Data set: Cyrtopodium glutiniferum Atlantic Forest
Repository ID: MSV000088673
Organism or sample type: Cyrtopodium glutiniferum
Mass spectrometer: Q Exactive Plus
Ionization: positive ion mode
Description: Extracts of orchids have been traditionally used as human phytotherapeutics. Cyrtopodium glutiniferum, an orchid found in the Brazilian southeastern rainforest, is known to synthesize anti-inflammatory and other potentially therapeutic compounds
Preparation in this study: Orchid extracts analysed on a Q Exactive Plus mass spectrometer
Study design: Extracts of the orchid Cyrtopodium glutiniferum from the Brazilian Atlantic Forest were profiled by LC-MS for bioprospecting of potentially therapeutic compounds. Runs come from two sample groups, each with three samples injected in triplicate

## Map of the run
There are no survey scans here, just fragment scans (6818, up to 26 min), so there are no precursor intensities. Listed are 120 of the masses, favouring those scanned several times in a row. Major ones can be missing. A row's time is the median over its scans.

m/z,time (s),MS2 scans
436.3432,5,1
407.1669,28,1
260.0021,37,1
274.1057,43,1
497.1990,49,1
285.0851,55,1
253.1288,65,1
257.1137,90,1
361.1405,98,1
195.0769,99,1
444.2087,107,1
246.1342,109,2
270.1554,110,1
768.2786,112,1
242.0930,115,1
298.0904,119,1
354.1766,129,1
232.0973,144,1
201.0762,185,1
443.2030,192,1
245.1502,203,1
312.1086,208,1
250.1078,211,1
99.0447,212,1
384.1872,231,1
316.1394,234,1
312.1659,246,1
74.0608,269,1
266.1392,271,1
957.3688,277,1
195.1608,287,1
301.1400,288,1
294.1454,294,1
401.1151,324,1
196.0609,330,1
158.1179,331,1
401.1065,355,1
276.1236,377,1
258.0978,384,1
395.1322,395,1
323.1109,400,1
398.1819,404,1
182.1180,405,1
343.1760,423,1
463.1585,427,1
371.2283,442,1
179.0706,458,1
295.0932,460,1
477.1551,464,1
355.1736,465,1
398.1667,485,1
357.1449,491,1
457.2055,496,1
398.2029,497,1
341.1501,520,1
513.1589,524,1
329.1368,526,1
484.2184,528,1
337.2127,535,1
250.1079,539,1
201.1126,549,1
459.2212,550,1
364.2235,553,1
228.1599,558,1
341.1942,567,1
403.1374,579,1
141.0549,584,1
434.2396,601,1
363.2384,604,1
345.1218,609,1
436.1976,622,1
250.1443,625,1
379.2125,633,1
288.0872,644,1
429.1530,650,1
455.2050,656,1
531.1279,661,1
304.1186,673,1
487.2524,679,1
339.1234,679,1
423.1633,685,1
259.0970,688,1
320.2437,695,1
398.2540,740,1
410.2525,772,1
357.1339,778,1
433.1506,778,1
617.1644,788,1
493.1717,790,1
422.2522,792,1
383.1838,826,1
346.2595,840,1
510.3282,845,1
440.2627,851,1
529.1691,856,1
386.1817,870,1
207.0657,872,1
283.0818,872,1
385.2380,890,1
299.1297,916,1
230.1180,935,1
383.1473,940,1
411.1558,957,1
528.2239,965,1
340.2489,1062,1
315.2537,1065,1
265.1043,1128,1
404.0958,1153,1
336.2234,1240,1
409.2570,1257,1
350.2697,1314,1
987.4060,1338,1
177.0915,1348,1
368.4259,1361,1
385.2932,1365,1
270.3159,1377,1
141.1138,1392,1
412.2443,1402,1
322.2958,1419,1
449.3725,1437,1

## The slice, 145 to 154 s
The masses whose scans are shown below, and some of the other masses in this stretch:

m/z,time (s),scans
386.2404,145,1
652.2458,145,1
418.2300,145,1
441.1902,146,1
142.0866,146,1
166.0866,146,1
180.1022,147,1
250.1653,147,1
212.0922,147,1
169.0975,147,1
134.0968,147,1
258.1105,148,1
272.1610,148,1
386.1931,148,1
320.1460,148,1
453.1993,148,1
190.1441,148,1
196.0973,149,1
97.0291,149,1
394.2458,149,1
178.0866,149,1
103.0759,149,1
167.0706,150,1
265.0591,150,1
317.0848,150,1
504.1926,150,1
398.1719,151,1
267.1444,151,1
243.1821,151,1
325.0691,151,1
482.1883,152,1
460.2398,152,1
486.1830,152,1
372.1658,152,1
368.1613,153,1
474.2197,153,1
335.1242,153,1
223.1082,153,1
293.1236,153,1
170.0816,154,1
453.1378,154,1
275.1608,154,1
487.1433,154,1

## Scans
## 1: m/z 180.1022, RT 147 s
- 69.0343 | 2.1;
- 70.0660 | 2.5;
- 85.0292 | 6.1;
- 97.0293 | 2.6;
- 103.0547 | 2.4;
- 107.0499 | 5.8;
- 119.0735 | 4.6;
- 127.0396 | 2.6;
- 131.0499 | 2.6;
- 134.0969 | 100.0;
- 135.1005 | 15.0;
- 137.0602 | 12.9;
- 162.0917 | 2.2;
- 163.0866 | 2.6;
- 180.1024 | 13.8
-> Tentatively N-Methylphenylalanine, CNC(Cc1ccccc1)C(=O)O (C10H13NO2, [M+H]+). Class: Carboxylic acids and derivatives.
Peaks:
m/z 85.0292 C4H5O2+ (loss of C6H9N)
m/z 107.0499 C7H7O+ (loss of C3H7NO)
m/z 134.0969 C9H12N+ (loss of CH2O2)
m/z 137.0602 C8H9O2+ (loss of C2H5N)
m/z 180.1024 C10H14NO2+ precursor
Candidates for C10H13NO2 [M+H]+, with the chance of each:
N-Methylphenylalanine, CNC(Cc1ccccc1)C(=O)O: 63%
something else: 37%

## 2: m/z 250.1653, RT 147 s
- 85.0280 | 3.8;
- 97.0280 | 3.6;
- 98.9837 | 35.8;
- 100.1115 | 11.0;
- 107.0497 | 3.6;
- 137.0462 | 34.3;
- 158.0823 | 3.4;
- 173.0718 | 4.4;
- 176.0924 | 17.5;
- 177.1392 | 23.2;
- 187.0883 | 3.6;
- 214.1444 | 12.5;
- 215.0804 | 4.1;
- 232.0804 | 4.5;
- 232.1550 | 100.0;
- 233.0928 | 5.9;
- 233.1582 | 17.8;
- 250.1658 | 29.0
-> Ion C11H24NO5+, likely [M+H]+ of C11H23NO5; structure open.
Peaks:
m/z 176.0924 C7H14NO4+ (loss of C4H10O)
m/z 214.1444 C11H20NO3+ (loss of 2 H2O)
m/z 232.1550 C11H22NO4+ (loss of H2O)
m/z 250.1658 C11H24NO5+ precursor

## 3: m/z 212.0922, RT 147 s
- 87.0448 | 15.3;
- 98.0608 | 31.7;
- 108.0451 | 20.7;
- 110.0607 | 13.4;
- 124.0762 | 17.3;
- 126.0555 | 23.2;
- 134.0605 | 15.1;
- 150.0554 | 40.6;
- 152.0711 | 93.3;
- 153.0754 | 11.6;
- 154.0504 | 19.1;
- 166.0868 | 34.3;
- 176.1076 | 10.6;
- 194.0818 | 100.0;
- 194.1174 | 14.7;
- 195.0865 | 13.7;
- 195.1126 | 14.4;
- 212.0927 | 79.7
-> Composition C10H14NO4+; not identified further. Possibly formed in the source.
Peaks:
m/z 87.0448 C4H7O2+
m/z 98.0608 C5H8NO+
m/z 108.0451 C6H6NO+
m/z 110.0607 C6H8NO+
m/z 124.0762 C7H10NO+ (loss of C3H4O3)
m/z 126.0555 C6H8NO2+ (loss of C4H6O2)
m/z 134.0605 C8H8NO+ (loss of C2H6O3)
m/z 150.0554 C8H8NO2+ (loss of C2H6O2)
m/z 152.0711 C8H10NO2+ (loss of C2H4O2)
m/z 154.0504 C7H8NO3+ (loss of C3H6O)
m/z 166.0868 C9H12NO2+ (loss of CH2O2)
m/z 194.0818 C10H12NO3+ (loss of H2O)
m/z 212.0927 C10H14NO4+ precursor

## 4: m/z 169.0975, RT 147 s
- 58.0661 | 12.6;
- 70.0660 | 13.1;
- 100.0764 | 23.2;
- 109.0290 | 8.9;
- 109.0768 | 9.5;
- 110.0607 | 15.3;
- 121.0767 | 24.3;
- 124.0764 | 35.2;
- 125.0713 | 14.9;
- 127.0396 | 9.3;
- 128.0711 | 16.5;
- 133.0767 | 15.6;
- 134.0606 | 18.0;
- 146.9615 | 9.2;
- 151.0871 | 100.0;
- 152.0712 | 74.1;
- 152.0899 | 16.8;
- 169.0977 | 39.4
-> Composition C8H13N2O2+; not identified further.
Peaks:
m/z 58.0661 C3H8N+
m/z 70.0660 C4H8N+ (loss of C4H5NO2)
m/z 100.0764 C5H10NO+ (loss of C3H3NO)
m/z 109.0290 C6H5O2+ (loss of C2H8N2)
m/z 109.0768 C6H9N2+ (loss of C2H4O2)
m/z 110.0607 C6H8NO+ (loss of C2H5NO)
m/z 121.0767 C7H9N2+ (loss of CH4O2)
m/z 124.0764 C7H10NO+ (loss of CH3NO)
m/z 125.0713 C6H9N2O+ (loss of C2H4O)
m/z 128.0711 C6H10NO2+ (loss of C2H3N)
m/z 133.0767 C8H9N2+ (loss of 2 H2O)
m/z 134.0606 C8H8NO+ (loss of H2O + NH3)
m/z 151.0871 C8H11N2O+ (loss of H2O)
m/z 152.0712 C8H10NO2+ (loss of NH3)
m/z 169.0977 C8H13N2O2+ precursor

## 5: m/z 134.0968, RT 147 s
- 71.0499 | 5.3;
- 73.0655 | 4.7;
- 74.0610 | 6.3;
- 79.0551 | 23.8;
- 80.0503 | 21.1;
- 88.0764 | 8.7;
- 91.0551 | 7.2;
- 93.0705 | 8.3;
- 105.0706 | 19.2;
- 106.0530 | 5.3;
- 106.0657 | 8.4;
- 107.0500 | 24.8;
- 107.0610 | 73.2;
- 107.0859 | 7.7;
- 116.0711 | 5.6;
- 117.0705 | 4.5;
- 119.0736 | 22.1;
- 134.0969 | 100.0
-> Composition C9H12N+; not identified further.
Peaks:
m/z 79.0551 C6H7+ (loss of C3H5N)
m/z 80.0503 C5H6N+ (loss of C4H6)
m/z 91.0551 C7H7+ (loss of C2H5N)
m/z 93.0705 C7H9+ (loss of C2H3N)
m/z 105.0706 C8H9+ (loss of CH3N)
m/z 106.0657 C7H8N+ (loss of C2H4)
m/z 107.0859 C8H11+ (loss of HCN)
m/z 117.0705 C9H9+ (loss of NH3)
m/z 119.0736 C8H9N+•
m/z 134.0969 C9H12N+ precursor

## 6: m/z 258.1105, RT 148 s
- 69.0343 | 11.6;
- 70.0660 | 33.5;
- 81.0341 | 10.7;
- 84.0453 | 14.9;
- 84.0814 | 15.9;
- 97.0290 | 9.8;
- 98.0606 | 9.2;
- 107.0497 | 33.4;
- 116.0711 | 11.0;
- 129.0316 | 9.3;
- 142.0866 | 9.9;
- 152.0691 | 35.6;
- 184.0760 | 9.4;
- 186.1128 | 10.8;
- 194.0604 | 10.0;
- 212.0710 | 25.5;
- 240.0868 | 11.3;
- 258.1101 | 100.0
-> [M+Na]+ of C13H17NO3; a weak lead is O=C(O)C1(NCc2ccccc2O)CCCC1 or something close to it.
Peaks:
m/z 69.0343 C4H5O+
m/z 70.0660 C4H8N+
m/z 81.0341 C5H5O+
m/z 84.0453 C4H6NO+
m/z 84.0814 C5H10N+
m/z 97.0290 C5H5O2+
m/z 98.0606 C5H8NO+
m/z 107.0497 C7H7O+
m/z 116.0711 C5H10NO2+
m/z 129.0316 C7H6NaO+
m/z 142.0866 C7H12NO2+
m/z 152.0691 C6H11NNaO2+
m/z 184.0760 C12H10NO+
m/z 186.1128 C9H16NO3+ (loss of C4HNa)
m/z 258.1101 C13H17NNaO3+ precursor

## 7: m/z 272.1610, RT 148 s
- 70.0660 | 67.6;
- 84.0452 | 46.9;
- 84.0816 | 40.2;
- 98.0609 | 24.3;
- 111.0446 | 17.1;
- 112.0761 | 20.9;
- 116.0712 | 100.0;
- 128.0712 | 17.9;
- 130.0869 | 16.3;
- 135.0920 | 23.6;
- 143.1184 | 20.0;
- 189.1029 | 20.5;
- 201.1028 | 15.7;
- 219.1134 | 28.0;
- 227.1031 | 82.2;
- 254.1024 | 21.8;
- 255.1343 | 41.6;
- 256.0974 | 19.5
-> Composition C12H22N3O4+; not identified further.
Peaks:
m/z 70.0660 C4H8N+
m/z 84.0452 C4H6NO+
m/z 84.0816 C5H10N+
m/z 98.0609 C5H8NO+
m/z 111.0446 C6H7O2+
m/z 112.0761 C6H10NO+
m/z 116.0712 C5H10NO2+
m/z 128.0712 C6H10NO2+
m/z 130.0869 C6H12NO2+
m/z 135.0920 C8H11N2+
m/z 143.1184 C7H15N2O+
m/z 189.1029 C11H13N2O+
m/z 201.1028 C12H13N2O+
m/z 219.1134 C12H15N2O2+ (loss of 2 H2O + NH3)
m/z 227.1031 C10H15N2O4+ (loss of C2H7N)
m/z 255.1343 C12H19N2O4+ (loss of NH3)

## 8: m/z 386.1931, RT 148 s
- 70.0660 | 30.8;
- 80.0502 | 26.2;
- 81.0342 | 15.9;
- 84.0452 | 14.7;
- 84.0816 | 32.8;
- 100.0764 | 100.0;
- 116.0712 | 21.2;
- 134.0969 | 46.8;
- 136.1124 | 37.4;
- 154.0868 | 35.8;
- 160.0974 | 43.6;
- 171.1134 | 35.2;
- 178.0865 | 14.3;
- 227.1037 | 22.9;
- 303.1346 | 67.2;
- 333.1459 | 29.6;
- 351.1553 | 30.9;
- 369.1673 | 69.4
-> Ion formula probably C17H28N3O7+.
Peaks:
m/z 70.0660 C4H8N+
m/z 80.0502 C5H6N+
m/z 81.0342 C5H5O+
m/z 84.0452 C4H6NO+
m/z 84.0816 C5H10N+
m/z 100.0764 C5H10NO+
m/z 116.0712 C5H10NO2+
m/z 134.0969 C9H12N+
m/z 136.1124 C9H14N+
m/z 154.0868 C8H12NO2+
m/z 160.0974 C7H14NO3+
m/z 171.1134 C8H15N2O2+
m/z 178.0865 C10H12NO2+
m/z 227.1037 C10H15N2O4+
m/z 303.1346 C16H19N2O4+
m/z 333.1459 C17H21N2O5+ (loss of 2 H2O + NH3)
m/z 369.1673 C17H25N2O7+ (loss of NH3)

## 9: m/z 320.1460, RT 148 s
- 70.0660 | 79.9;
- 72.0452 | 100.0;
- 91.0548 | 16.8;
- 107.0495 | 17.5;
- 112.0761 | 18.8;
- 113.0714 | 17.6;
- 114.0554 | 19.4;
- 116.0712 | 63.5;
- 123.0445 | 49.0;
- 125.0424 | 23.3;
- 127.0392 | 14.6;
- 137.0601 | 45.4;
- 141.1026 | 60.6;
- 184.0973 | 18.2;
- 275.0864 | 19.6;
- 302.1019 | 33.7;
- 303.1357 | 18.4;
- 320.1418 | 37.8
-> Formula candidates: C12H22N3O7+ 0.72. Top candidate: [M+H]+ of C12H21N3O7. Under C12H22N3O7+: fragments: 184.0973 C9H14NO3+, 141.1026 C7H13N2O+, 137.0601 C8H9O2+, 127.0392 C6H7O3+, 123.0445 C7H7O2+, 116.0712 C5H10NO2+, 114.0554 C5H8NO2+, 113.0714 C5H9N2O+, 112.0761 C6H10NO+, 107.0495 C7H7O+, 91.0548 C7H7+, 72.0452 C3H6NO+, 70.0660 C4H8N+.

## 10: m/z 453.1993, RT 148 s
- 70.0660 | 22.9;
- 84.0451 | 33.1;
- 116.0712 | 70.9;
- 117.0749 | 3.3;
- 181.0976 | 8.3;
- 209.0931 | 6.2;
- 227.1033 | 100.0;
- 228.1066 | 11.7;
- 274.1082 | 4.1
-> Composition C20H29N4O8+; not identified further.
Peaks:
m/z 70.0660 C4H8N+
m/z 84.0451 C4H6NO+
m/z 116.0712 C5H10NO2+
m/z 181.0976 C9H13N2O2+
m/z 209.0931 C10H13N2O3+
m/z 227.1033 C10H15N2O4+
m/z 274.1082 C15H16NO4+

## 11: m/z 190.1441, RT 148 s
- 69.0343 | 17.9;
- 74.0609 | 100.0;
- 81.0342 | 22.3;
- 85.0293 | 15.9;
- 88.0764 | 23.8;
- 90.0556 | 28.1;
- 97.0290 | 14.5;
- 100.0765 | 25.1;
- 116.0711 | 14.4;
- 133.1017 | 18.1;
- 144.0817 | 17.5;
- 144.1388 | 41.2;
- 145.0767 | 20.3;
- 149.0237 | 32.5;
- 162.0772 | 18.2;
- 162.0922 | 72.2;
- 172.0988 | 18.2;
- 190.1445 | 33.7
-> Ion C9H20NO3+, likely [M+H]+ of C9H19NO3; structure open. Class: Carboxylic acids and derivatives.
Peaks:
m/z 69.0343 C4H5O+
m/z 74.0609 C3H8NO+
m/z 81.0342 C5H5O+
m/z 85.0293 C4H5O2+
m/z 88.0764 C4H10NO+
m/z 90.0556 C3H8NO2+
m/z 97.0290 C5H5O2+
m/z 100.0765 C5H10NO+ (loss of C4H10O2)
m/z 116.0711 C5H10NO2+ (loss of C4H10O)
m/z 144.1388 C8H18NO+ (loss of CH2O2)
m/z 190.1445 C9H20NO3+ precursor

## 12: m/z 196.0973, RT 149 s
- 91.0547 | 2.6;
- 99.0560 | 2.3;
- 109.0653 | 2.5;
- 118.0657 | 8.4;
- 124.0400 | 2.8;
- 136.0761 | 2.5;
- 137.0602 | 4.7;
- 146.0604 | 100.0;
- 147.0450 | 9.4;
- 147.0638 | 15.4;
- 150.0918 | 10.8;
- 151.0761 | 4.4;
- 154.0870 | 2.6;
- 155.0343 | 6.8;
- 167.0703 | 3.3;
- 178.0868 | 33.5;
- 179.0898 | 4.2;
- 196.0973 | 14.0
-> Ion C10H14NO3+, likely [M+H]+ of C10H13NO3; structure open.
Peaks:
m/z 118.0657 C8H8N+ (loss of C2H6O3)
m/z 137.0602 C8H9O2+ (loss of C2H5NO)
m/z 146.0604 C9H8NO+
m/z 147.0450 C9H7O2+
m/z 150.0918 C9H12NO+ (loss of CH2O2)
m/z 151.0761 C9H11O2+ (loss of CH3NO)
m/z 178.0868 C10H12NO2+ (loss of H2O)
m/z 196.0973 C10H14NO3+ precursor

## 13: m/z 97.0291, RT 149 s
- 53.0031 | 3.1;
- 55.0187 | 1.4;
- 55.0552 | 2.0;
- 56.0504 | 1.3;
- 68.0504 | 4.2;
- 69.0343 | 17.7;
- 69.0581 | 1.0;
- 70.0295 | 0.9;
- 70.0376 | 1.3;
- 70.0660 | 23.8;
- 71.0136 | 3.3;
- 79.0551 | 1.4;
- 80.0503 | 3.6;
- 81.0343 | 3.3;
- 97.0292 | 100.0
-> Losses from the precursor: CO to 69.0343. Low-mass fragments fit 81.0343 C5H5O+, 71.0136 C3H3O2+.

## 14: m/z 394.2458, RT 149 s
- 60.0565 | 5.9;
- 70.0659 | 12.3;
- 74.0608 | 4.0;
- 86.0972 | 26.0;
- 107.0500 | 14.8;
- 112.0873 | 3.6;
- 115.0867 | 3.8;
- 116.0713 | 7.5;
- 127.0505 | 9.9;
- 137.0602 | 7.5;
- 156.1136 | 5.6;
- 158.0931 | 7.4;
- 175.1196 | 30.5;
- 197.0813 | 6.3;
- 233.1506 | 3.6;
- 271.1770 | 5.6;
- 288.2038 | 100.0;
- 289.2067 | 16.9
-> Ion formula probably C19H32N5O4+.
Peaks:
m/z 70.0659 C4H8N+
m/z 74.0608 C3H8NO+
m/z 86.0972 C5H12N+
m/z 107.0500 C7H7O+
m/z 116.0713 C5H10NO2+
m/z 127.0505 C5H7N2O2+
m/z 137.0602 C8H9O2+
m/z 156.1136 C7H14N3O+
m/z 158.0931 C6H12N3O2+
m/z 175.1196 C6H15N4O2+
m/z 197.0813 C10H13O4+
m/z 271.1770 C12H23N4O3+
m/z 288.2038 C12H26N5O3+

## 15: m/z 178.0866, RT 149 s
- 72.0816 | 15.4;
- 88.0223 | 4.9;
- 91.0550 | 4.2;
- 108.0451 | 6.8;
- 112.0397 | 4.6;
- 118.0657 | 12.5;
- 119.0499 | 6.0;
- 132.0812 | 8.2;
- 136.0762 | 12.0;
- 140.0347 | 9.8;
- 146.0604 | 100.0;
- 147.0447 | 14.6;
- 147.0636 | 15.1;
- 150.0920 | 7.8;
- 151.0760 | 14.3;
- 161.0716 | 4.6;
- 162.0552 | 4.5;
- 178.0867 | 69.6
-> Composition C10H12NO2+; not identified further.
Peaks:
m/z 91.0550 C7H7+ (loss of C3H5NO2)
m/z 108.0451 C6H6NO+ (loss of C4H6O)
m/z 112.0397 C5H6NO2+ (loss of C5H6)
m/z 118.0657 C8H8N+ (loss of C2H4O2)
m/z 119.0499 C8H7O+ (loss of C2H5NO)
m/z 132.0812 C9H10N+ (loss of CH2O2)
m/z 136.0762 C8H10NO+ (loss of C2H2O)
m/z 146.0604 C9H8NO+ (loss of CH4O)
m/z 147.0447 C9H7O2+ (loss of CH5N)
m/z 150.0920 C9H12NO+ (loss of CO)
m/z 151.0760 C9H11O2+ (loss of HCN)
m/z 162.0552 C9H8NO2+ (loss of CH4)
m/z 178.0867 C10H12NO2+ precursor

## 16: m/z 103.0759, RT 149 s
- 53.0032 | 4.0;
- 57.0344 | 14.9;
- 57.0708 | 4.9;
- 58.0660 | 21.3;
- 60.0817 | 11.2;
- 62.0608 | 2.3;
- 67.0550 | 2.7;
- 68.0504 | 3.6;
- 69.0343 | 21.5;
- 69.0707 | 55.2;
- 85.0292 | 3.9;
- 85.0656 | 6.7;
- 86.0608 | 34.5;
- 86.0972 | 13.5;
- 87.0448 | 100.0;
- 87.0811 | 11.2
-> Losses from the precursor: C2H6O to 57.0344. Low-mass fragments fit 87.0811 C5H11O+, 87.0448 C4H7O2+, 85.0656 C5H9O+, 69.0707 C5H9+.

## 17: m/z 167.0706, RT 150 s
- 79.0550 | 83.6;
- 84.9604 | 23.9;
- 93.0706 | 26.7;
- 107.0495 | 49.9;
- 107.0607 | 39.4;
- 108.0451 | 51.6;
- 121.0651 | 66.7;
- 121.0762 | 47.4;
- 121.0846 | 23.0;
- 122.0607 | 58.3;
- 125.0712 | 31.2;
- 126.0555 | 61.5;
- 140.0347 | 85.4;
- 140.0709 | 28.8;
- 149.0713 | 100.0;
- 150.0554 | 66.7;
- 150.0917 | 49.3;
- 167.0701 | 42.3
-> Ion C9H11O3+, likely [M+H]+ of C9H10O3; structure open. Some main peaks are unassigned, so the spectrum may be mixed.

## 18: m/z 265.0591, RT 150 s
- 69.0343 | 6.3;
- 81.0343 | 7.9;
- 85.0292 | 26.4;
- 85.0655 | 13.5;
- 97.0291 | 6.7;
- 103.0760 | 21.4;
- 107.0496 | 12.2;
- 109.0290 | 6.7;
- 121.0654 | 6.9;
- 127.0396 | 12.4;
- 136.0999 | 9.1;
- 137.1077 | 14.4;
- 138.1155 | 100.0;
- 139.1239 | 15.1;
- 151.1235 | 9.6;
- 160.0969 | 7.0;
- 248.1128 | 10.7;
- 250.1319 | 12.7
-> Formula candidates: C8H14N2O6P+ 0.10. Low-mass fragments fit 127.0396 C6H7O3+, 109.0290 C6H5O2+, 107.0496 C7H7O+, 103.0760 C5H11O2+, 97.0291 C5H5O2+, 85.0655 C5H9O+, 85.0292 C4H5O2+, 81.0343 C5H5O+, 69.0343 C4H5O+.

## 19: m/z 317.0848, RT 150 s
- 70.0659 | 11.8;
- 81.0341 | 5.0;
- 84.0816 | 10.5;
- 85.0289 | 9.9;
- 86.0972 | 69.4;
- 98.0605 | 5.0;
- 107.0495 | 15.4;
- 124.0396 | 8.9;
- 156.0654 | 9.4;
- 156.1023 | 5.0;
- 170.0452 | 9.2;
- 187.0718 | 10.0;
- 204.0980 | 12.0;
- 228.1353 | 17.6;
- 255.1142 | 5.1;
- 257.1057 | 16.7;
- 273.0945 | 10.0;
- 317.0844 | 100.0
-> Low-mass fragments fit 124.0396 C6H6NO2+, 107.0495 C7H7O+, 98.0605 C5H8NO+, 86.0972 C5H12N+, 85.0289 C4H5O2+, 84.0816 C5H10N+, 81.0341 C5H5O+, 70.0659 C4H8N+. Often a marker: 86.0972 (leucine or isoleucine immonium), 84.0816 (lysine or pipecolate immonium), 70.0659 (proline immonium); isomers are possible.

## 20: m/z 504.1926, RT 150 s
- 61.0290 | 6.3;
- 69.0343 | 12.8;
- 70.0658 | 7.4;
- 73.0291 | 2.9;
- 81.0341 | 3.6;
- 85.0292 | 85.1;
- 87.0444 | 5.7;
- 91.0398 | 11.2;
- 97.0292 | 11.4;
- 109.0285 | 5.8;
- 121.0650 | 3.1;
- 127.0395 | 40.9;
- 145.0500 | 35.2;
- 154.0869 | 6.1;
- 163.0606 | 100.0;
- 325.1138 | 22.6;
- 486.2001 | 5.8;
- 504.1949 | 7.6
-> Ion formula probably C18H34NO15+.
Peaks:
m/z 61.0290 C2H5O2+
m/z 69.0343 C4H5O+
m/z 85.0292 C4H5O2+
m/z 87.0444 C4H7O2+
m/z 91.0398 C3H7O3+
m/z 97.0292 C5H5O2+
m/z 109.0285 C6H5O2+
m/z 127.0395 C6H7O3+
m/z 145.0500 C6H9O4+
m/z 154.0869 C8H12NO2+
m/z 163.0606 C6H11O5+
m/z 325.1138 C12H21O10+
m/z 504.1949 C18H34NO15+ precursor

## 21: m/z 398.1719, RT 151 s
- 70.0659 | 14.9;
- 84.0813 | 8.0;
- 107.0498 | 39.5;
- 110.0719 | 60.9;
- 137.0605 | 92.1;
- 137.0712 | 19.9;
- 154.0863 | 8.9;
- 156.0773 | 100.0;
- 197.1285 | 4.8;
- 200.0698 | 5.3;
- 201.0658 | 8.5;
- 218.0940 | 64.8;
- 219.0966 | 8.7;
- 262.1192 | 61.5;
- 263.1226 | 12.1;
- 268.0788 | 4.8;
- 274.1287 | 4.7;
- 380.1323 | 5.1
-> Ion C21H24N3O5+, likely [M+H]+ of C21H23N3O5; structure open.
Peaks:
m/z 70.0659 C4H8N+
m/z 84.0813 C5H10N+
m/z 107.0498 C7H7O+
m/z 110.0719 C5H8N3+
m/z 137.0605 C8H9O2+
m/z 137.0712 C7H9N2O+
m/z 154.0863 C8H12NO2+
m/z 156.0773 C6H10N3O2+
m/z 197.1285 C10H17N2O2+
m/z 218.0940 C11H12N3O2+
m/z 262.1192 C13H16N3O3+

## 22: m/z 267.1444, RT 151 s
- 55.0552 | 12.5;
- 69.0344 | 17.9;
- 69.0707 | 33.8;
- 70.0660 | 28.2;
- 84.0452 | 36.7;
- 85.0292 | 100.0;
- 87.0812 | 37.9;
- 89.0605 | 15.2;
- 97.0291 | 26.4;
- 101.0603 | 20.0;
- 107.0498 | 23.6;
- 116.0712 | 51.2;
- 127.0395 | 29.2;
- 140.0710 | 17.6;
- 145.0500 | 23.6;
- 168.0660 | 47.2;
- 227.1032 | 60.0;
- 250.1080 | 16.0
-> Losses from the precursor: C6H12O6 to 87.0812. Low-mass fragments fit 168.0660 C8H10NO3+, 140.0710 C7H10NO2+, 116.0712 C5H10NO2+, 101.0603 C5H9O2+, 89.0605 C4H9O2+, 87.0812 C5H11O+, 84.0452 C4H6NO+. Often a marker: 89.0605 (polyethylene glycol unit), 84.0452 (glutamate or glutamine fragment); isomers are possible.

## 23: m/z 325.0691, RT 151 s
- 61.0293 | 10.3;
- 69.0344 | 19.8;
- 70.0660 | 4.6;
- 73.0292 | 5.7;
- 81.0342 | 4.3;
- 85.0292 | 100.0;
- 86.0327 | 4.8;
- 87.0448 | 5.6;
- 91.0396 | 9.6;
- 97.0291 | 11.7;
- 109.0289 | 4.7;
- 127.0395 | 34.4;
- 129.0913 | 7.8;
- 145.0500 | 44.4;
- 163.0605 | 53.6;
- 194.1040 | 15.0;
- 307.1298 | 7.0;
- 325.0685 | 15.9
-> Ion formula probably C13H18KO7+. This ion alone may not settle the call.
Peaks:
m/z 61.0293 C2H5O2+
m/z 69.0344 C4H5O+
m/z 73.0292 C3H5O2+
m/z 81.0342 C5H5O+
m/z 85.0292 C4H5O2+
m/z 87.0448 C4H7O2+
m/z 91.0396 C3H7O3+
m/z 97.0291 C5H5O2+
m/z 109.0289 C6H5O2+
m/z 127.0395 C6H7O3+
m/z 129.0913 C7H13O2+
m/z 145.0500 C6H9O4+
m/z 163.0605 C6H11O5+
m/z 325.0685 C13H18KO7+ precursor

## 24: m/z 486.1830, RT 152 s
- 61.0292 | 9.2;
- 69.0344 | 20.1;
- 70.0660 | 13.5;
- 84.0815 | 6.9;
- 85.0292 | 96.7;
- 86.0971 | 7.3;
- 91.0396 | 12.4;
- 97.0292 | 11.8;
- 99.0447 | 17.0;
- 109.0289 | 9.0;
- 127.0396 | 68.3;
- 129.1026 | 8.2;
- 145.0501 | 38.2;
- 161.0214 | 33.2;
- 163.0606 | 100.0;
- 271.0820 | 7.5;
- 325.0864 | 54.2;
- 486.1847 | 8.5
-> Ion C18H32NO14+, likely [M+NH4]+ of C18H28O14; structure open.
Peaks:
m/z 61.0292 C2H5O2+
m/z 69.0344 C4H5O+
m/z 85.0292 C4H5O2+
m/z 91.0396 C3H7O3+
m/z 97.0292 C5H5O2+
m/z 99.0447 C5H7O2+
m/z 109.0289 C6H5O2+
m/z 127.0396 C6H7O3+
m/z 145.0501 C6H9O4+
m/z 163.0606 C6H11O5+
m/z 486.1847 C18H32NO14+ precursor

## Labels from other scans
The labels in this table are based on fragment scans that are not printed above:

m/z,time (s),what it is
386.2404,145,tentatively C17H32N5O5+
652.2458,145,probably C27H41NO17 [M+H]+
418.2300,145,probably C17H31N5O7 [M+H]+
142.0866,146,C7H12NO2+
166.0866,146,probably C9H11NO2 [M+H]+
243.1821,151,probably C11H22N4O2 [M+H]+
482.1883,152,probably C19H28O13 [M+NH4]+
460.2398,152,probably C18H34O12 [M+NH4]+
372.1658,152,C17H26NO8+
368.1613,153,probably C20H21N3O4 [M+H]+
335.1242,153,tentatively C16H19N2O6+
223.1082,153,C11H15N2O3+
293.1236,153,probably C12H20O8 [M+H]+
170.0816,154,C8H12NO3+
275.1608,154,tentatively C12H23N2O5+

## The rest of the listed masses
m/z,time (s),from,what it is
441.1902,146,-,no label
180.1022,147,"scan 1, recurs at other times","tentatively N-Methylphenylalanine, C10H13NO2 [M+H]+ (perhaps background, or a peak's tail)"
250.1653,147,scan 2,probably C11H23NO5 [M+H]+
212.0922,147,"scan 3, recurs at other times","C10H14NO4+ (perhaps background, or a peak's tail)"
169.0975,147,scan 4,C8H13N2O2+
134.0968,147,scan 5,C9H12N+
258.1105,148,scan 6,"tentatively O=C(O)C1(NCc2ccccc2O)CCCC1 or an isomer, C13H17NO3 [M+Na]+"
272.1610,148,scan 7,C12H22N3O4+
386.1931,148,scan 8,tentatively C17H28N3O7+
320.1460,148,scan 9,no label
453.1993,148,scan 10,C20H29N4O8+
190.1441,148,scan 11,probably C9H19NO3 [M+H]+
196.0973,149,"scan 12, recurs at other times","probably C10H13NO3 [M+H]+ (perhaps background, or a peak's tail)"
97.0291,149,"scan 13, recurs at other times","no label (perhaps background, or a peak's tail)"
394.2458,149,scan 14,tentatively C19H32N5O4+
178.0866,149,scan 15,C10H12NO2+
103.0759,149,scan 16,no label
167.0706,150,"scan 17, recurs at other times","probably C9H10O3 [M+H]+ (the spectrum may be mixed) (perhaps background, or a peak's tail)"
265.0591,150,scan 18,no label
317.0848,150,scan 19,no label
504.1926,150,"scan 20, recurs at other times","tentatively C18H34NO15+ (perhaps background, or a peak's tail)"
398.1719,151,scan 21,probably C21H23N3O5 [M+H]+
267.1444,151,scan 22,no label
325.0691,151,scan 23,tentatively C13H18KO7+
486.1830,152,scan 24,probably C18H28O14 [M+NH4]+
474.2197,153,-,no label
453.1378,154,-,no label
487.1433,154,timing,probably [M+Na]+ of the molecule that gives 482.1883 (C19H28O13)

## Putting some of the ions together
- At 152 s, 2 masses probably come from one molecule, C19H28O13: 482.1883 [M+NH4]+ and 487.1433 [M+Na]+.